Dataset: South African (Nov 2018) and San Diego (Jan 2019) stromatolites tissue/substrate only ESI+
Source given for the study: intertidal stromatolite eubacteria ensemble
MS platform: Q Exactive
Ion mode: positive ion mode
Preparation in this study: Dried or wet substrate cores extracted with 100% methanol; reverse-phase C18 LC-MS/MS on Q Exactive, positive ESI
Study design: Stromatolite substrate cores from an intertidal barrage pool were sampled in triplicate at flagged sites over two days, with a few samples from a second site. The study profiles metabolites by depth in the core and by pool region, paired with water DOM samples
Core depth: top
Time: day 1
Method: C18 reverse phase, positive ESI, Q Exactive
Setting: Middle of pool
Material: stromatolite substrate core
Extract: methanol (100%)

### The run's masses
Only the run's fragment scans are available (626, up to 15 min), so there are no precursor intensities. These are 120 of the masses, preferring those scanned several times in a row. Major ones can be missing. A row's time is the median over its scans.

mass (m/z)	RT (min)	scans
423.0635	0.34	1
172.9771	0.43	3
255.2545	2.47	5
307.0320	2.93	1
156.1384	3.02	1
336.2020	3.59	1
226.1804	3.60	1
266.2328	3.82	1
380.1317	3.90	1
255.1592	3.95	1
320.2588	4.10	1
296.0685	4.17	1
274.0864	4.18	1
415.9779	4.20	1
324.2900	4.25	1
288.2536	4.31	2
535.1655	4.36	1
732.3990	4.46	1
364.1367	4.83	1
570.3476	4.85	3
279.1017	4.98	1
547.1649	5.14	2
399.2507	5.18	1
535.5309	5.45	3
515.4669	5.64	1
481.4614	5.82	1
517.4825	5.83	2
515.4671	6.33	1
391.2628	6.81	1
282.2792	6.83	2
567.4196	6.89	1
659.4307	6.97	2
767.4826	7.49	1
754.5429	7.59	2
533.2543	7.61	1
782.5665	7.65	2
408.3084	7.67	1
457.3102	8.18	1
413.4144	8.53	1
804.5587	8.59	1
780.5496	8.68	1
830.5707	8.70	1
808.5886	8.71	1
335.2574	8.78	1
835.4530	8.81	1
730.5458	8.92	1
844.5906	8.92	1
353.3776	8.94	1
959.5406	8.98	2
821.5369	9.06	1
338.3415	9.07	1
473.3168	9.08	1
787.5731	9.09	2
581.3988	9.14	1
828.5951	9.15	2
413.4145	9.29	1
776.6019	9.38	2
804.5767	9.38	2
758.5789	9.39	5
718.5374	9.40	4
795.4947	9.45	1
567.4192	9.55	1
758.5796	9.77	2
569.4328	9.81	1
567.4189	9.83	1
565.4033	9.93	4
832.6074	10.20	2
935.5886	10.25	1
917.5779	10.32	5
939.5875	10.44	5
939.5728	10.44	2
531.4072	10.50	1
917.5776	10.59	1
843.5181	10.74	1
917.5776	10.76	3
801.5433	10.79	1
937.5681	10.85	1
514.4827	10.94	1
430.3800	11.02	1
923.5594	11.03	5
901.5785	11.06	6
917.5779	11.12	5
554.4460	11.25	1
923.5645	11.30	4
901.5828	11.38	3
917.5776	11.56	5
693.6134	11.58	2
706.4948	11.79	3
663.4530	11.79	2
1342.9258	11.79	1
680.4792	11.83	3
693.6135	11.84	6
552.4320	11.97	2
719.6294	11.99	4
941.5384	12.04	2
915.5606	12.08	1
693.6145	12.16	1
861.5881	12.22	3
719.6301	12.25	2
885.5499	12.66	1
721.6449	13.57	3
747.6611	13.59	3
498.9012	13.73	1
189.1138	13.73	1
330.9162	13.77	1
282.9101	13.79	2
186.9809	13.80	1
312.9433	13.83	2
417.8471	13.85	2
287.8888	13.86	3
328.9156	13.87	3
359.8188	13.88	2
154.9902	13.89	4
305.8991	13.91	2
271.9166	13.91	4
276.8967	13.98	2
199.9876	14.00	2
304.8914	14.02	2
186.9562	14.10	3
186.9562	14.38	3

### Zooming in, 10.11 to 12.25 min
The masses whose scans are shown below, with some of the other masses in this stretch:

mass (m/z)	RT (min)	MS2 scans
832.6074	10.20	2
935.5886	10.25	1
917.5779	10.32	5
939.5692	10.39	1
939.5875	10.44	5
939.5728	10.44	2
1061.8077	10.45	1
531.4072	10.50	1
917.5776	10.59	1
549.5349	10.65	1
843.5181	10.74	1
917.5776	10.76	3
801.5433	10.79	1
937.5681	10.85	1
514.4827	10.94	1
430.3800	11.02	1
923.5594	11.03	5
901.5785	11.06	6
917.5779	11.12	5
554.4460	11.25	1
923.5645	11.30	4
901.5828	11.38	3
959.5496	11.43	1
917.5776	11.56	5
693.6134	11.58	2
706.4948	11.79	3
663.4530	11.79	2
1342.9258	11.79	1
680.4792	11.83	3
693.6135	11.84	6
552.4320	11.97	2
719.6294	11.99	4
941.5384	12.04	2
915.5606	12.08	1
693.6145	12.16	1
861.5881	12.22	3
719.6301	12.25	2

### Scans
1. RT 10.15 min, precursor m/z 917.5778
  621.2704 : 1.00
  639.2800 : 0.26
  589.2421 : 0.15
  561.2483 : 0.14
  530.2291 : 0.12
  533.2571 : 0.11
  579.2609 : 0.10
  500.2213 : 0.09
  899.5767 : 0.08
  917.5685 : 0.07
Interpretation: Ion formula probably C56H77N4O7+. Confidence 0.53.
Peak assignments:
917.5685 C56H77N4O7+ (precursor)
639.2800 C36H39N4O7+
621.2704 C36H37N4O6+
589.2421 C35H33N4O5+
579.2609 C34H35N4O5+
561.2483 C34H33N4O4+
533.2571 C35H35NO4+•
530.2291 C30H32N3O6+
500.2213 C34H30NO3+

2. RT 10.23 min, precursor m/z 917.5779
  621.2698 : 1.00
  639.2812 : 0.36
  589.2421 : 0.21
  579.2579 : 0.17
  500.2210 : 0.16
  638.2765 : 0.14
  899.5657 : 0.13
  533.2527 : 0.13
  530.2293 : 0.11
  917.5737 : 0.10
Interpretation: Ion formula probably C56H77N4O7+. Confidence 0.53.
Peak assignments:
917.5737 C56H77N4O7+ (precursor)
899.5657 C56H75N4O6+
639.2812 C36H39N4O7+
621.2698 C36H37N4O6+
589.2421 C35H33N4O5+
579.2579 C34H35N4O5+
530.2293 C30H32N3O6+
500.2210 C34H30NO3+

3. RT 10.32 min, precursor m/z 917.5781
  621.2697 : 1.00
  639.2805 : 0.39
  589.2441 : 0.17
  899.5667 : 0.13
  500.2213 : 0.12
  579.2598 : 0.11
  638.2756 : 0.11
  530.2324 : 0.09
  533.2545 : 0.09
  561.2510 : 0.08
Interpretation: Ion formula probably C56H77N4O7+. Confidence 0.53.
Peak assignments:
899.5667 C56H75N4O6+
639.2805 C36H39N4O7+
638.2756 C36H38N4O7+•
621.2697 C36H37N4O6+
589.2441 C35H33N4O5+
579.2598 C34H35N4O5+
530.2324 C35H32NO4+
500.2213 C34H30NO3+

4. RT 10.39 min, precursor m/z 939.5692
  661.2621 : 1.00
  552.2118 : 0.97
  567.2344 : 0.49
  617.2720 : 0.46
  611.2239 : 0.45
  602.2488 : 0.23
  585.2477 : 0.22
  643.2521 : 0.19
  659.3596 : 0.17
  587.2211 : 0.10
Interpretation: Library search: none. Formula: undetermined.

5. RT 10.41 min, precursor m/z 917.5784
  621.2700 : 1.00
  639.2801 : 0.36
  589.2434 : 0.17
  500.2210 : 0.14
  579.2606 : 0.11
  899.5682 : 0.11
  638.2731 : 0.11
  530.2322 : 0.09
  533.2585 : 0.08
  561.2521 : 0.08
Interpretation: Ion formula probably C56H77N4O7+. Confidence 0.53.
Peak assignments:
899.5682 C56H75N4O6+
639.2801 C36H39N4O7+
638.2731 C36H38N4O7+•
621.2700 C36H37N4O6+
589.2434 C35H33N4O5+
579.2606 C34H35N4O5+
530.2322 C35H32NO4+
500.2210 C34H30NO3+

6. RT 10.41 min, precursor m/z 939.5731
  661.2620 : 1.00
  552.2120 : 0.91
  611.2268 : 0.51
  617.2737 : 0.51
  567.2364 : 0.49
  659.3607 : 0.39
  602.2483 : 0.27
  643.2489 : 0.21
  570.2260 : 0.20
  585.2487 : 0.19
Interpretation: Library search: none. Formula: undetermined.

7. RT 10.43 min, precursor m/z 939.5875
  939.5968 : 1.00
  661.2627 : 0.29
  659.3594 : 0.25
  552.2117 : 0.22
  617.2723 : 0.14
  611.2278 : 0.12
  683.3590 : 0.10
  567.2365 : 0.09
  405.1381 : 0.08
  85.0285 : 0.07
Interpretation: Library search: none. Formula: undetermined. Low-mass fragments fit 85.0285 C4H5O2+.

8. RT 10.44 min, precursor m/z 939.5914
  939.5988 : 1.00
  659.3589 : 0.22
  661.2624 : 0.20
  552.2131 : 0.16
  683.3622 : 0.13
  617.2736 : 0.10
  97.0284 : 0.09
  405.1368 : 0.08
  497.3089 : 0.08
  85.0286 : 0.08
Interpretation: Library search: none. Formula: undetermined. Low-mass fragments fit 97.0284 C5H5O2+, 85.0286 C4H5O2+.

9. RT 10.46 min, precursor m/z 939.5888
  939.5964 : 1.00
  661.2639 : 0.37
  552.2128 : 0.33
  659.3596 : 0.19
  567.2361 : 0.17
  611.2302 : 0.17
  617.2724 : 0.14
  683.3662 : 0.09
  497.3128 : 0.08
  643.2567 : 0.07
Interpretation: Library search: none. Formula: undetermined.

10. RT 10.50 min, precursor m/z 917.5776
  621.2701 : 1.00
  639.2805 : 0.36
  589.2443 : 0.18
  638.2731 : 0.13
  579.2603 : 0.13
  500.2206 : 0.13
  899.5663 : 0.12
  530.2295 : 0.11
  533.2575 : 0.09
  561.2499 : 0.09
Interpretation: Ion formula probably C56H77N4O7+. Confidence 0.53.
Peak assignments:
899.5663 C56H75N4O6+
639.2805 C36H39N4O7+
638.2731 C36H38N4O7+•
621.2701 C36H37N4O6+
589.2443 C35H33N4O5+
579.2603 C34H35N4O5+
561.2499 C34H33N4O4+
500.2206 C34H30NO3+

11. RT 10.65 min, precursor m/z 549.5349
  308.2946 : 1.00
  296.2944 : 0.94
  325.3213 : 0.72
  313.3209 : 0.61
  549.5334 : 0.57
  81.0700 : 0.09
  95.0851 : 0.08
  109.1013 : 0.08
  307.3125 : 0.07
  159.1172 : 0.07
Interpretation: Ion formula probably C35H69N2O2+. Confidence 0.74.
Peak assignments:
549.5334 C35H69N2O2+ (precursor)
325.3213 C20H41N2O+
313.3209 C19H41N2O+
308.2946 C20H38NO+
296.2944 C19H38NO+
159.1172 C12H15+
109.1013 C8H13+
95.0851 C7H11+
81.0700 C6H9+

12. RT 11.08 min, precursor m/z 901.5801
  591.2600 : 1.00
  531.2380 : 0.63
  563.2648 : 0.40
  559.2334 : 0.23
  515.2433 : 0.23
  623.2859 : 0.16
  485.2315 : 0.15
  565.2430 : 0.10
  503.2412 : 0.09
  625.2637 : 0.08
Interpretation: Ion C56H77N4O6+, likely [M+H]+ of C56H76N4O6; structure open. Confidence 0.93.
Peak assignments:
623.2859 C36H39N4O6+
591.2600 C35H35N4O5+
565.2430 C33H33N4O5+
563.2648 C34H35N4O4+
559.2334 C34H31N4O4+
531.2380 C33H31N4O3+
503.2412 C31H35O6+

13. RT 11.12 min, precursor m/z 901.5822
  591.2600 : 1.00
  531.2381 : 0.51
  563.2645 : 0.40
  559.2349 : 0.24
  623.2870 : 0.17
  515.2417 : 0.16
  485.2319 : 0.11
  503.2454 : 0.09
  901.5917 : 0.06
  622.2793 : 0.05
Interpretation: Ion C56H77N4O6+, likely [M+H]+ of C56H76N4O6; structure open. Confidence 0.94. Class: Tetrapyrroles and derivatives.
Peak assignments:
901.5917 C56H77N4O6+ (precursor)
623.2870 C36H39N4O6+
591.2600 C35H35N4O5+
563.2645 C34H35N4O4+
531.2381 C33H31N4O3+

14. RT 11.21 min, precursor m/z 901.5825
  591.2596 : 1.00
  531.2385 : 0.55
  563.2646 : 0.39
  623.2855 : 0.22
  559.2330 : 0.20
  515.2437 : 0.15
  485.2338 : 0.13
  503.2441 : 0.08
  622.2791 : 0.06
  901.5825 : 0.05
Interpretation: Ion C56H77N4O6+, likely [M+H]+ of C56H76N4O6; structure open. Confidence 0.94.
Peak assignments:
901.5825 C56H77N4O6+ (precursor)
623.2855 C36H39N4O6+
591.2596 C35H35N4O5+
563.2646 C34H35N4O4+
559.2330 C34H31N4O4+
531.2385 C33H31N4O3+

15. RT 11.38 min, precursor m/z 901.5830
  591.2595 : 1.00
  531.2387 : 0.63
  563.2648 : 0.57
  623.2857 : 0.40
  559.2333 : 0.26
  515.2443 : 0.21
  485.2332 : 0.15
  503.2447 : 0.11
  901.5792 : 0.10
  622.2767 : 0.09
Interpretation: Ion C56H77N4O6+, likely [M+H]+ of C56H76N4O6; structure open. Confidence 0.94.
Peak assignments:
901.5792 C56H77N4O6+ (precursor)
623.2857 C36H39N4O6+
591.2595 C35H35N4O5+
563.2648 C34H35N4O4+
559.2333 C34H31N4O4+
531.2387 C33H31N4O3+

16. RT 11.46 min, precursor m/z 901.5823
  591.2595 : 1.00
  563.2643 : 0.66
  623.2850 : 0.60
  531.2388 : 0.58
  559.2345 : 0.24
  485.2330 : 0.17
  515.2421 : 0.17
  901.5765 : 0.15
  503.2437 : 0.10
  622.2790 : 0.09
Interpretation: Ion C56H77N4O6+, likely [M+H]+ of C56H76N4O6; structure open. Confidence 0.94. Class: Tetrapyrroles and derivatives.
Peak assignments:
901.5765 C56H77N4O6+ (precursor)
623.2850 C36H39N4O6+
591.2595 C35H35N4O5+
563.2643 C34H35N4O4+
559.2345 C34H31N4O4+
531.2388 C33H31N4O3+

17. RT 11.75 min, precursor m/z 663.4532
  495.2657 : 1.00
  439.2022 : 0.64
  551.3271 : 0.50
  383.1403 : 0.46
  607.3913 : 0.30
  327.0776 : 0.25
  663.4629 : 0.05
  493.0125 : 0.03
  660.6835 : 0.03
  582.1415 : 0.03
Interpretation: Tris(2,4-di-tert-butylphenyl)phosphate, C42H63O4P, [M+H]+, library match (level 2). SMILES CC(C)(C)c1ccc(OP(=O)(Oc2ccc(C(C)(C)C)cc2C(C)(C)C)Oc2ccc(C(C)(C)C)cc2C(C)(C)C)c(C(C)(C)C)c1.
Peak assignments:
607.3913 C38H56O4P+
551.3271 C34H48O4P+
495.2657 C30H40O4P+
439.2022 C26H32O4P+
383.1403 C22H24O4P+

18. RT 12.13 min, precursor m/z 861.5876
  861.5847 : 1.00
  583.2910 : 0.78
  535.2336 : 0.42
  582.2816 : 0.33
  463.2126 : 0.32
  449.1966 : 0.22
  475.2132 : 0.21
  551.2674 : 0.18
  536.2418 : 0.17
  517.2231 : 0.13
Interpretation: Ion formula probably C54H77N4O5+. Confidence 0.57.
Structure candidates for C54H76N4O5 [M+H]+, most likely first:
CCc1c(C)c2[nH]c1=Cc1[nH]c3c(c1C)C(=O)C(C(=O)OC)C3=C1NC(=Cc3[nH]c(c(C)c3C)C=2)C(C)C1CCC(=O)OCC=C(C)CCCC(C)CCCC(C)CCCC(C)C: 9%
CCC1c2cc3cc4c([nH]3)c(c3nc(cc5[nH]c(cc(n2)C1C)c(C(C)=O)c5C)C(C)C3CCC(=O)OCC=C(C)CCCC(C)CCCC(C)CCCC(C)C)C(C(=O)OC)C4: 3%
C=Cc1c2[nH]c(c1C)C=C1NC(C3=c4[nH]c(c(C)c4=C(O)C3C(=O)OC)C=c3[nH]c(c(C)c3CC)=C2)C(CCC(=O)OCC=C(C)CCCC(C)CCCC(C)CCCCC)C1C: 3%
other: 85%
Peak assignments:
861.5847 C54H77N4O5+ (precursor)
583.2910 C34H39N4O5+
582.2816 C34H38N4O5+•
536.2418 C34H34NO5+
535.2336 C32H31N4O4+
517.2231 C34H31NO4+•
475.2132 C30H27N4O2+
463.2126 C29H27N4O2+
449.1966 C28H25N4O2+

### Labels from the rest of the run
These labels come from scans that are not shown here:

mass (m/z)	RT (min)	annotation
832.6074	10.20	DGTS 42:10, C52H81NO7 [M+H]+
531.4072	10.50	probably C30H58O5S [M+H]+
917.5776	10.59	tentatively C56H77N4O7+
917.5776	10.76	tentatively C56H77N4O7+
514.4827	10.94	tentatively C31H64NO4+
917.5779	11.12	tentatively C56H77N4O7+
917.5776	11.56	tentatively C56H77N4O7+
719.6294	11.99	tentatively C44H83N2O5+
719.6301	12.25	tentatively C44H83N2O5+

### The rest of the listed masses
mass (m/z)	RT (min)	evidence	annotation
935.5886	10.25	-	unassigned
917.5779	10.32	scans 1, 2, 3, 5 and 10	tentatively C56H77N4O7+
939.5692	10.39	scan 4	unassigned
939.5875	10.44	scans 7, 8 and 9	unassigned
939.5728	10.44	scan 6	unassigned
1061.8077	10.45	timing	probably [2M+H]+ of the molecule that gives 531.4072 (C30H58O5S)
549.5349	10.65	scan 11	tentatively C35H69N2O2+
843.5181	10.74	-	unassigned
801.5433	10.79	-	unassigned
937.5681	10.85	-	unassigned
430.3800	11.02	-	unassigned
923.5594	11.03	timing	probably [M+Na]+ of the molecule that gives 901.5785 (C56H76N4O6)
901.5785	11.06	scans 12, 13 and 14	probably C56H76N4O6 [M+H]+
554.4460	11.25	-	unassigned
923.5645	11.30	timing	probably [M+Na]+ of the molecule that gives 901.5828 (C56H76N4O6)
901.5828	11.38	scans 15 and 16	probably C56H76N4O6 [M+H]+
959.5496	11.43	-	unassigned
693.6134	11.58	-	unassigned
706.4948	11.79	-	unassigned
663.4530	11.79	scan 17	putatively Tris(2,4-di-tert-butylphenyl)phosphate, C42H63O4P [M+H]+, usually a lab contaminant
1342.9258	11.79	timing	probably [2M+NH4]+ of the molecule that gives 663.4530 (putatively Tris(2,4-di-tert-butylphenyl)phosphate), usually a lab contaminant
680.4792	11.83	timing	probably [M+NH4]+ of the molecule that gives 663.4530 (putatively Tris(2,4-di-tert-butylphenyl)phosphate), usually a lab contaminant
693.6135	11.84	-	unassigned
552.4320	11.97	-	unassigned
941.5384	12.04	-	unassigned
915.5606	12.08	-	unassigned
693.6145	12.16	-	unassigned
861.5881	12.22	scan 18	tentatively C54H77N4O5+

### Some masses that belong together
- At 10.50 min, 2 masses probably come from one molecule, C30H58O5S: 531.4072 [M+H]+ and 1061.8077 [2M+H]+.
- At 11.06 min, 2 masses probably come from one molecule, C56H76N4O6: 901.5785 [M+H]+ and 923.5594 [M+Na]+.
- At 11.38 min, 2 masses probably come from one molecule, C56H76N4O6: 901.5828 [M+H]+ and 923.5645 [M+Na]+.
- At 11.79 min, 3 masses probably come from one molecule, putatively Tris(2,4-di-tert-butylphenyl)phosphate (C42H63O4P), usually a lab contaminant: 663.4530 [M+H]+, 680.4792 [M+NH4]+ and 1342.9258 [2M+NH4]+.